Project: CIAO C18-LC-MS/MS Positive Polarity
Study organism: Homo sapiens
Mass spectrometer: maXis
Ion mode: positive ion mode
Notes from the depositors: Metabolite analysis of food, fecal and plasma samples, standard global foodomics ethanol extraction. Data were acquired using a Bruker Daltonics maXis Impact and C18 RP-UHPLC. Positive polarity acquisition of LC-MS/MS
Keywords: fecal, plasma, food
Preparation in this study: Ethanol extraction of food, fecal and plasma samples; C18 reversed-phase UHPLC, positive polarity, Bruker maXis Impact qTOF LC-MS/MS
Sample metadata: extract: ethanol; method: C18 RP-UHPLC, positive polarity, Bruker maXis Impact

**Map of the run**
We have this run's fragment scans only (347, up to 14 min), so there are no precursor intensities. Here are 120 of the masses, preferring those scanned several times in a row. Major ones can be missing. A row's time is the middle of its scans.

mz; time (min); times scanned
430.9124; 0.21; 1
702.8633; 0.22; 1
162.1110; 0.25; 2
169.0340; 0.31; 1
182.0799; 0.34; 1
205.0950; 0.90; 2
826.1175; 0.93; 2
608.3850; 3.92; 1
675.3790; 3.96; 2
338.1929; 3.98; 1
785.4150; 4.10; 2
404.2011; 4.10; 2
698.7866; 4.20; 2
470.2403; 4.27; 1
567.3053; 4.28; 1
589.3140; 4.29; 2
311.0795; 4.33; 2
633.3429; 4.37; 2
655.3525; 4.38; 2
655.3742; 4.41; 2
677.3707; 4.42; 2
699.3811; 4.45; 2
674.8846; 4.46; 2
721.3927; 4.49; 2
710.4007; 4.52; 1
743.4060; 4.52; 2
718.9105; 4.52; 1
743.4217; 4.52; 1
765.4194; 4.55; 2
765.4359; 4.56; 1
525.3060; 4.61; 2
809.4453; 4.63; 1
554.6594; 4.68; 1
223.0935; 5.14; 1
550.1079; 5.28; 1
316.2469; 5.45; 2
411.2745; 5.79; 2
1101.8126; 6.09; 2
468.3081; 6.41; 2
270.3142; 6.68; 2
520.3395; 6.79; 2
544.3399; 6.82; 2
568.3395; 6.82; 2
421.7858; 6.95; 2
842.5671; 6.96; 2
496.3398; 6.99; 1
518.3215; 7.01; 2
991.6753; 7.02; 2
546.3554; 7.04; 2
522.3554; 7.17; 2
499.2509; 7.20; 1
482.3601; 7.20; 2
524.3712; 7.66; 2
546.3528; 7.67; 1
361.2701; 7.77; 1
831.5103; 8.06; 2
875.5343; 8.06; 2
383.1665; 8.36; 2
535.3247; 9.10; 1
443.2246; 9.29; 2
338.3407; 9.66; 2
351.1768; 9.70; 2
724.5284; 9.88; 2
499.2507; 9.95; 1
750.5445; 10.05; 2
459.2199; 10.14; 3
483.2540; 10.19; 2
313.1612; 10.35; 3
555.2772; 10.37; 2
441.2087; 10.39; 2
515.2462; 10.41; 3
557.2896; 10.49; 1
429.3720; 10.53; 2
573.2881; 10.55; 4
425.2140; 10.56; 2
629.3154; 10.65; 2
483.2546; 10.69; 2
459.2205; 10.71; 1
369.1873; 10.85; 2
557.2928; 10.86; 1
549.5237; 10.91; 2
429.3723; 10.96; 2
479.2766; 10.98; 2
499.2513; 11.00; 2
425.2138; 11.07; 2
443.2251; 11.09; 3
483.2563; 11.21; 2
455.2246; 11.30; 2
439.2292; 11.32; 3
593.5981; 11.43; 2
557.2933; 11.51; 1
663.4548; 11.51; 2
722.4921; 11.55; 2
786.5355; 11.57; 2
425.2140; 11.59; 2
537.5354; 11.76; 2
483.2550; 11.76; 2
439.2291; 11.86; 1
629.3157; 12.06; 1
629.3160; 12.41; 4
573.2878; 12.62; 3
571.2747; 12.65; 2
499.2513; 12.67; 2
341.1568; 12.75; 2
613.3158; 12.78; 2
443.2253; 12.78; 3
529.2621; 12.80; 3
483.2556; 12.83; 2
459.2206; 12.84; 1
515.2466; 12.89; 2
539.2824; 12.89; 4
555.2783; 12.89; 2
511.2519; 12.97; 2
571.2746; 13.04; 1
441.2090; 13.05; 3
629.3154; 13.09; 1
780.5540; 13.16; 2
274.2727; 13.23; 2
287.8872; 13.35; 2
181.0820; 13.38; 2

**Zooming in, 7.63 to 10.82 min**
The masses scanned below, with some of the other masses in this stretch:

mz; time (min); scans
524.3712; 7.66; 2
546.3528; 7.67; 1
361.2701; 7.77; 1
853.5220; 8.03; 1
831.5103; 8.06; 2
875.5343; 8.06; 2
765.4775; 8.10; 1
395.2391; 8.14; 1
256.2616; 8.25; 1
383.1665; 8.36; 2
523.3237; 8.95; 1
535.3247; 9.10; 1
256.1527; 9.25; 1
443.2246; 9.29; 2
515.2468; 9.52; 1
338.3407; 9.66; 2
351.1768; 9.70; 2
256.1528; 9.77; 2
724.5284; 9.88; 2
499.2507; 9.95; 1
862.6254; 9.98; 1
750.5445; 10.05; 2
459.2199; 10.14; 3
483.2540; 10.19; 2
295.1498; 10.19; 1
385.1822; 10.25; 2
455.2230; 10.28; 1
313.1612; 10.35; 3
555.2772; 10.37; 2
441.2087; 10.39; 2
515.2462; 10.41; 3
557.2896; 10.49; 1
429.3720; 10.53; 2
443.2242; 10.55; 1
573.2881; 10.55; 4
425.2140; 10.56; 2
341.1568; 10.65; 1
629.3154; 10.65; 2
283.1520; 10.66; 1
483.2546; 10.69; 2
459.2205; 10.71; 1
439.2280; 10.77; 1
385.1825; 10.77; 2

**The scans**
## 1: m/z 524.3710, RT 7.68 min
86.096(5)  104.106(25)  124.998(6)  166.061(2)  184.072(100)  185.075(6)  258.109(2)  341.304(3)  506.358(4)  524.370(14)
Lipid: LPC 18:0 (C26H54NO7P, [M+H]+). The spectrum gives chain length, not branching or attachment site.
Assigned peaks:
  86.096 = C5H12N+
  104.106 = C5H14NO+
  124.998 = C2H6O4P+
  524.370 = C26H55NO7P+ (precursor)

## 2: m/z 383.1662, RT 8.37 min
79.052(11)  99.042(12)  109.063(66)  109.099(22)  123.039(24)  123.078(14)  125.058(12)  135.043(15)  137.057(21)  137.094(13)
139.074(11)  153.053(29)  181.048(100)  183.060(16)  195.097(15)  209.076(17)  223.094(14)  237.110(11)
Ion formula probably C19H27O8+. This spectrum alone may not be enough to confirm it. (p = 0.60).
Assigned peaks:
  79.052 = C6H7+
  99.042 = C5H7O2+
  109.063 = C7H9O+
  109.099 = C8H13+
  125.058 = C7H9O2+
  135.043 = C8H7O2+
  137.094 = C9H13O+
  139.074 = C8H11O2+
  153.053 = C8H9O3+
  181.048 = C9H9O4+

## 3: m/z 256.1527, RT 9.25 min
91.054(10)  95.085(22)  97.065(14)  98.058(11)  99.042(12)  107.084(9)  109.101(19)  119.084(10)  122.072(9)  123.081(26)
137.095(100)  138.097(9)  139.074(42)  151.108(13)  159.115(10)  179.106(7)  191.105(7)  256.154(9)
The ion is C13H22NO4+. (p = 0.97).
Assigned peaks:
  91.054 = C7H7+ (loss of C6H15NO4)
  95.085 = C7H11+ (loss of C6H11NO4)
  97.065 = C6H9O+ (loss of C7H13NO3)
  98.058 = C5H8NO+ (loss of C8H14O3)
  99.042 = C5H7O2+ (loss of C8H15NO2)
  107.084 = C8H11+ (loss of C5H11NO4)
  109.101 = C8H13+ (loss of C5H9NO4)
  119.084 = C9H11+ (loss of C4H11NO4)
  137.095 = C9H13O+ (loss of C4H9NO3)
  139.074 = C8H11O2+ (loss of C5H11NO2)
  159.115 = C12H15+
  179.106 = C11H15O2+ (loss of C2H7NO2)
  191.105 = C12H15O2+
  256.154 = C13H22NO4+ (precursor)

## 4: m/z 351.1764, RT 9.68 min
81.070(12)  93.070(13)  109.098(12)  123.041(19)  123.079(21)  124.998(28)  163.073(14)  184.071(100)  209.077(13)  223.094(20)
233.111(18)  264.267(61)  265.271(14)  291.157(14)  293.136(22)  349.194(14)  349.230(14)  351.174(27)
Fragments with one fitting formula: 93.070 C7H9+, 81.070 C6H9+.

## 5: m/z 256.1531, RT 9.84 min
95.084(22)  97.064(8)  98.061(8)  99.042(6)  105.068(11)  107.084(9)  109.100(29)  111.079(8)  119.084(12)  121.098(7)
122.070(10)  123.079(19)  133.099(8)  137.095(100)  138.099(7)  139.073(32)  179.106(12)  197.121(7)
The ion is C13H22NO4+. (p = 0.97).
Assigned peaks:
  95.084 = C7H11+ (loss of C6H11NO4)
  97.064 = C6H9O+ (loss of C7H13NO3)
  98.061 = C5H8NO+ (loss of C8H14O3)
  99.042 = C5H7O2+ (loss of C8H15NO2)
  105.068 = C8H9+ (loss of C5H13NO4)
  107.084 = C8H11+ (loss of C5H11NO4)
  109.100 = C8H13+ (loss of C5H9NO4)
  111.079 = C7H11O+ (loss of C6H11NO3)
  119.084 = C9H11+ (loss of C4H11NO4)
  133.099 = C10H13+ (loss of C3H9NO4)
  137.095 = C9H13O+ (loss of C4H9NO3)
  139.073 = C8H11O2+ (loss of C5H11NO2)
  179.106 = C11H15O2+ (loss of C2H7NO2)

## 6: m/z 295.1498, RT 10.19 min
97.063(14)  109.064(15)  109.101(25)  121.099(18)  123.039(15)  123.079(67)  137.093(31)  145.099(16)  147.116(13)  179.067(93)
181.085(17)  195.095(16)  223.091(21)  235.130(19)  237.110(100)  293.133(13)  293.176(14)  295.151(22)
Ion formula probably C14H24NaO5+. May be an in-source fragment. (p = 0.56).
Assigned peaks:
  97.063 = C6H9O+ (loss of C8H15NaO4)
  109.064 = C7H9O+ (loss of C7H15NaO4)
  109.101 = C8H13+ (loss of C6H11NaO5)
  147.116 = C11H15+
  179.067 = C8H12NaO3+ (loss of C6H12O2)
  295.151 = C14H24NaO5+ (precursor)

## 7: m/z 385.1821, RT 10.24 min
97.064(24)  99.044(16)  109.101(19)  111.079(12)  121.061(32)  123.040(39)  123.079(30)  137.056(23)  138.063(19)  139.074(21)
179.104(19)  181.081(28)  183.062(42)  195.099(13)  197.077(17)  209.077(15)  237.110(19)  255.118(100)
Fragments with one fitting formula: 109.101 C8H13+, 99.044 C5H7O2+.

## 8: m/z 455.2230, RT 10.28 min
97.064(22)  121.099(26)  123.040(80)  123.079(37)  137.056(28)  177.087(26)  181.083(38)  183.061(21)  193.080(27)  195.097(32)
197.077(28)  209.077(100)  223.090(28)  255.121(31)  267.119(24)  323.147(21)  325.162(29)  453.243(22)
Likely formula C21H36O9 ([M+Na]+, ion C21H36NaO9+). A better scan would help confirm this. (p = 0.76).
Assigned peaks:
  97.064 = C6H9O+
  177.087 = C9H14NaO2+
  183.061 = C7H12NaO4+
  193.080 = C9H14NaO3+

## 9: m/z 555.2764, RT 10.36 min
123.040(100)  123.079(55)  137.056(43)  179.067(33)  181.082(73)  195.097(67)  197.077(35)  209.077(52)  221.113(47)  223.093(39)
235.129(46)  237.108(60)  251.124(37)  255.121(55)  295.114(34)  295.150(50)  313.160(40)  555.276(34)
Ranked ion formulas (unconfirmed): C26H44NaO11+ 0.12.

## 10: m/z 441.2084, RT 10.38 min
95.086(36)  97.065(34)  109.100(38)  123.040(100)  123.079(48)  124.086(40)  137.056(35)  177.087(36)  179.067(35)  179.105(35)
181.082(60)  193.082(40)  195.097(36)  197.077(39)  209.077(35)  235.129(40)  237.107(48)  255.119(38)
Likely formula C20H34O9 ([M+Na]+, ion C20H34NaO9+). A better scan would help confirm this. (p = 0.78).
Assigned peaks:
  95.086 = C7H11+
  97.065 = C6H9O+
  109.100 = C8H13+
  179.105 = C11H15O2+

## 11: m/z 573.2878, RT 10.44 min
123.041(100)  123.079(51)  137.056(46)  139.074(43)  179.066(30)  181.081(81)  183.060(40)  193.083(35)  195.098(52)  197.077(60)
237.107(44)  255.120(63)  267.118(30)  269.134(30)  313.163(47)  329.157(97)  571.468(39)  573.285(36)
Ranked ion formulas (unconfirmed): C26H46NaO12+ 0.10.

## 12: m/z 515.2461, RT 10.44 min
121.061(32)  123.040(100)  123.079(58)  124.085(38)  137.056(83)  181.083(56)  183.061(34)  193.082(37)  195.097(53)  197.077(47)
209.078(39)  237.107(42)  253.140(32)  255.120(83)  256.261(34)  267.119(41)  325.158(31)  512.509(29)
Ion formula probably C21H35N6O9+. This spectrum alone may not be enough to confirm it. (p = 0.63).
Assigned peaks:
  124.085 = C6H10N3+

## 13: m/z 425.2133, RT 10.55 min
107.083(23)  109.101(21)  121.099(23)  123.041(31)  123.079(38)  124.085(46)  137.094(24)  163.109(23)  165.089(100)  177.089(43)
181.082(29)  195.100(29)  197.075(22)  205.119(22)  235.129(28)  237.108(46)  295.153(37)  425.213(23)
Likely formula C20H34O8 ([M+Na]+, ion C20H34NaO8+). A better scan would help confirm this. (p = 0.83).
Assigned peaks:
  109.101 = C8H13+
  121.099 = C9H13+
  137.094 = C9H13O+
  165.089 = C10H13O2+
  295.153 = C16H23O5+
  425.213 = C20H34NaO8+ (precursor)

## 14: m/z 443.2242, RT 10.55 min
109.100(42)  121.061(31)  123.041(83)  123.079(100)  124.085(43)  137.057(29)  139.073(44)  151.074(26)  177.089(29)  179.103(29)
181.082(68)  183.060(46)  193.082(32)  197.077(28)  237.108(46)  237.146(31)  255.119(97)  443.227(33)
Ion formula probably C20H36NaO9+. A better scan would help confirm this. (p = 0.72).
Assigned peaks:
  109.100 = C8H13+
  121.061 = C6H10NaO+
  139.073 = C8H11O2+
  151.074 = C9H11O2+
  177.089 = C11H13O2+
  179.103 = C9H16NaO2+
  183.060 = C7H12NaO4+
  193.082 = C9H14NaO3+
  237.146 = C14H21O3+

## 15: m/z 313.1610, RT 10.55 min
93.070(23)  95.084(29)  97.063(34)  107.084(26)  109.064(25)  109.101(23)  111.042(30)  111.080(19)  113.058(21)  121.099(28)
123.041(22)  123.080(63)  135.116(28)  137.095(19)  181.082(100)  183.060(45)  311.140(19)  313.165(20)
Ion formula probably C14H26NaO6+. This ion alone may not settle the call. (p = 0.50).
Assigned peaks:
  93.070 = C7H9+
  97.063 = C6H9O+
  107.084 = C8H11+
  109.064 = C7H9O+
  109.101 = C8H13+
  111.042 = C6H7O2+
  111.080 = C7H11O+
  113.058 = C6H9O2+
  135.116 = C10H15+
  137.095 = C9H13O+
  183.060 = C7H12NaO4+ (loss of C7H14O2)

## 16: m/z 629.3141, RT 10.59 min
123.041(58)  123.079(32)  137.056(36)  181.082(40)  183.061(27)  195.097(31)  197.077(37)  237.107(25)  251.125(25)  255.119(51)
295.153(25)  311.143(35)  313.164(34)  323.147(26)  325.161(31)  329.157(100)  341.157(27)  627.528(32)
Ranked ion formulas (unconfirmed): C29H50NaO13+ 0.10.

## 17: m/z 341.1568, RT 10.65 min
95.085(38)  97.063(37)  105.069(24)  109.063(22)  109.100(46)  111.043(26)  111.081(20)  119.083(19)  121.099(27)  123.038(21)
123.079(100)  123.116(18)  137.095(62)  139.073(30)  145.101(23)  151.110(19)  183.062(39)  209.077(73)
Ion formula probably C15H26NaO7+. This spectrum alone may not be enough to confirm it. (p = 0.58).
Assigned peaks:
  95.085 = C7H11+
  97.063 = C6H9O+
  105.069 = C8H9+
  109.063 = C7H9O+
  109.100 = C8H13+
  111.043 = C6H7O2+
  123.116 = C9H15+
  137.095 = C9H13O+
  145.101 = C11H13+
  151.110 = C10H15O+ (loss of C5H11NaO6)

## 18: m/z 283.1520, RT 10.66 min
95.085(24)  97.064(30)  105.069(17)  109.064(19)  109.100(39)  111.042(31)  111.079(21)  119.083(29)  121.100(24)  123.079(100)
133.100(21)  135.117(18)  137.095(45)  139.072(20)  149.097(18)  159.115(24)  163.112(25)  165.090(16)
[M+H]+ of C15H22O5, probably artemisinin, CC1CCC2C(C)C(=O)OC3OC4(C)CCC1C32OO4. (p = 0.70).
Assigned peaks:
  95.085 = C7H11+ (loss of C8H12O5)
  97.064 = C6H9O+ (loss of C9H14O4)
  105.069 = C8H9+ (loss of C7H14O5)
  109.064 = C7H9O+ (loss of C8H14O4)
  109.100 = C8H13+ (loss of C7H10O5)
  111.042 = C6H7O2+ (loss of C9H16O3)
  111.079 = C7H11O+ (loss of C8H12O4)
  119.083 = C9H11+ (loss of C6H12O5)
  121.100 = C9H13+ (loss of C6H10O5)
  133.100 = C10H13+ (loss of C5H10O5)
  137.095 = C9H13O+ (loss of C6H10O4)
  159.115 = C12H15+ (loss of C3H8O5)
  163.112 = C11H15O+ (loss of C4H8O4)
  165.090 = C10H13O2+ (loss of C5H10O3)
Structure candidates for C15H22O5 [M+H]+, most likely first:
  artemisinin, CC1CCC2C(C)C(=O)OC3OC4(C)CCC1C32OO4 0.70
  CC1CCC2CC(=O)OC3(C)OC4(C)CCC1C23OO4 0.05
  CC1CCC23OOC(C)(O2)C2OC3(C1)C(C)C(=O)C2C 0.04
  CC1COC2OC3(C)CCC4C(C)C(=O)CC1C24OO3 0.03
  not listed 0.18

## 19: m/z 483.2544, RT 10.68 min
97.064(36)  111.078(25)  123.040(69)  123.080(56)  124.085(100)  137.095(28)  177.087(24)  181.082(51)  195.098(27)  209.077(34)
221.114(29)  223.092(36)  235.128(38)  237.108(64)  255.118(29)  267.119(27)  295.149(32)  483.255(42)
Ranked ion formulas (unconfirmed): C23H40NaO9+ 0.12.

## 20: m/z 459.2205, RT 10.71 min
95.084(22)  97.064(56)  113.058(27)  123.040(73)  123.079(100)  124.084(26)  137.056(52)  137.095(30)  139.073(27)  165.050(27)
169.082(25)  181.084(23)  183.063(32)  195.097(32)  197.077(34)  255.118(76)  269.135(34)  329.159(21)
Ion formula probably C20H36NaO10+. This ion alone may not settle the call. (p = 0.84).
Assigned peaks:
  95.084 = C7H11+
  97.064 = C6H9O+
  137.095 = C9H13O+
  165.050 = C7H10NaO3+
  169.082 = C7H14NaO3+
  329.159 = C16H25O7+

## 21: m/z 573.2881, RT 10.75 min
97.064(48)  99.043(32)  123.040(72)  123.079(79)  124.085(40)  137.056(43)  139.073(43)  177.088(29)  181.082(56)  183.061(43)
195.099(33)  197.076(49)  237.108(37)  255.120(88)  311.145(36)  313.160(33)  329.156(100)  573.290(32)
Ranked ion formulas (unconfirmed): C26H46NaO12+ 0.11.

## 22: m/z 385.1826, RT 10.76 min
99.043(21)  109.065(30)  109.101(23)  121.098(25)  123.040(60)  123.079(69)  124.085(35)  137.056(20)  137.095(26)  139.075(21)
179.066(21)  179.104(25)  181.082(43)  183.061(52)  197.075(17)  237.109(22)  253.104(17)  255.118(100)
Fragments with one fitting formula: 109.101 C8H13+. Ranked ion formulas (unconfirmed): C17H30NaO8+ 0.15.

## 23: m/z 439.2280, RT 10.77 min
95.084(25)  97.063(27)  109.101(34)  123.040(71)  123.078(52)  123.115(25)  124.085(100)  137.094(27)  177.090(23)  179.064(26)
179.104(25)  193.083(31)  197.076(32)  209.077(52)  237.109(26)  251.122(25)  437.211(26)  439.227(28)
Fragments with one fitting formula: 109.101 C8H13+. Ranked ion formulas (unconfirmed): C21H36NaO8+ 0.12.

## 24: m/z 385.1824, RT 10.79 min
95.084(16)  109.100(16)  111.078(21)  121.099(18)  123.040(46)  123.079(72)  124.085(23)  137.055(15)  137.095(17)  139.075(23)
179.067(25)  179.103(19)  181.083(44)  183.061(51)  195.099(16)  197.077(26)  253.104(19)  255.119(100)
Ranked ion formulas (unconfirmed): C17H30NaO8+ 0.18.

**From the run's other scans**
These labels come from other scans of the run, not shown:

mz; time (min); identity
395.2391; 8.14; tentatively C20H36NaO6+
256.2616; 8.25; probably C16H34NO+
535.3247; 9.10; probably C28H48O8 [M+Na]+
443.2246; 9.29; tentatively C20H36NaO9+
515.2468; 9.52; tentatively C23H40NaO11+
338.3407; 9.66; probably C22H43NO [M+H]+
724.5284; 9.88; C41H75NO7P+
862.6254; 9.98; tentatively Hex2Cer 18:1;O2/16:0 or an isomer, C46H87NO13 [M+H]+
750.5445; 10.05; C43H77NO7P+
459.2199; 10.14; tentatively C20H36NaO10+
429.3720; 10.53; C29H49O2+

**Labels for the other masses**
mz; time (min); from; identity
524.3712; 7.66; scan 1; LPC 18:0, C26H54NO7P [M+H]+
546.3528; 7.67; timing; probably [M+Na]+ of the molecule that gives 524.3712 (LPC 18:0)
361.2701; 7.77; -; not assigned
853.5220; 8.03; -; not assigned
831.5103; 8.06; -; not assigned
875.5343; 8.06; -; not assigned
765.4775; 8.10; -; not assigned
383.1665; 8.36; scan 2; tentatively C19H27O8+
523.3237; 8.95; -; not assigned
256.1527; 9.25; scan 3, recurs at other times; C13H22NO4+ (perhaps background, or a peak's tail)
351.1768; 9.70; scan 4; not assigned
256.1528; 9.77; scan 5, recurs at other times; C13H22NO4+ (perhaps background, or a peak's tail)
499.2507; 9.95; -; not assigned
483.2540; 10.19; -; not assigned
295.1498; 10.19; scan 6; tentatively C14H24NaO5+
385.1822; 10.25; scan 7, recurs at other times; not assigned (perhaps background, or a peak's tail)
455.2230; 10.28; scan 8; probably C21H36O9 [M+Na]+
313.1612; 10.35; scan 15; tentatively C14H26NaO6+
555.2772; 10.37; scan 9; not assigned
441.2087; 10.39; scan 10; probably C20H34O9 [M+Na]+
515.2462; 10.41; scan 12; tentatively C21H35N6O9+
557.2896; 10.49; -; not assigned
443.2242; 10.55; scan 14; tentatively C20H36NaO9+
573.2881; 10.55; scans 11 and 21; not assigned
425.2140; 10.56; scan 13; probably C20H34O8 [M+Na]+
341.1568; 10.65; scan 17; tentatively C15H26NaO7+
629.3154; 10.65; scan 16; not assigned
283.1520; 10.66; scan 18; likely artemisinin, C15H22O5 [M+H]+
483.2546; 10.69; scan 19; not assigned
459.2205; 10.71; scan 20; tentatively C20H36NaO10+
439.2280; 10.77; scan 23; not assigned
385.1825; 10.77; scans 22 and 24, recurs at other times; not assigned (perhaps background, or a peak's tail)

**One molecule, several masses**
- At 7.66 min, 2 masses probably come from one molecule, LPC 18:0 (C26H54NO7P): 524.3712 [M+H]+ and 546.3528 [M+Na]+.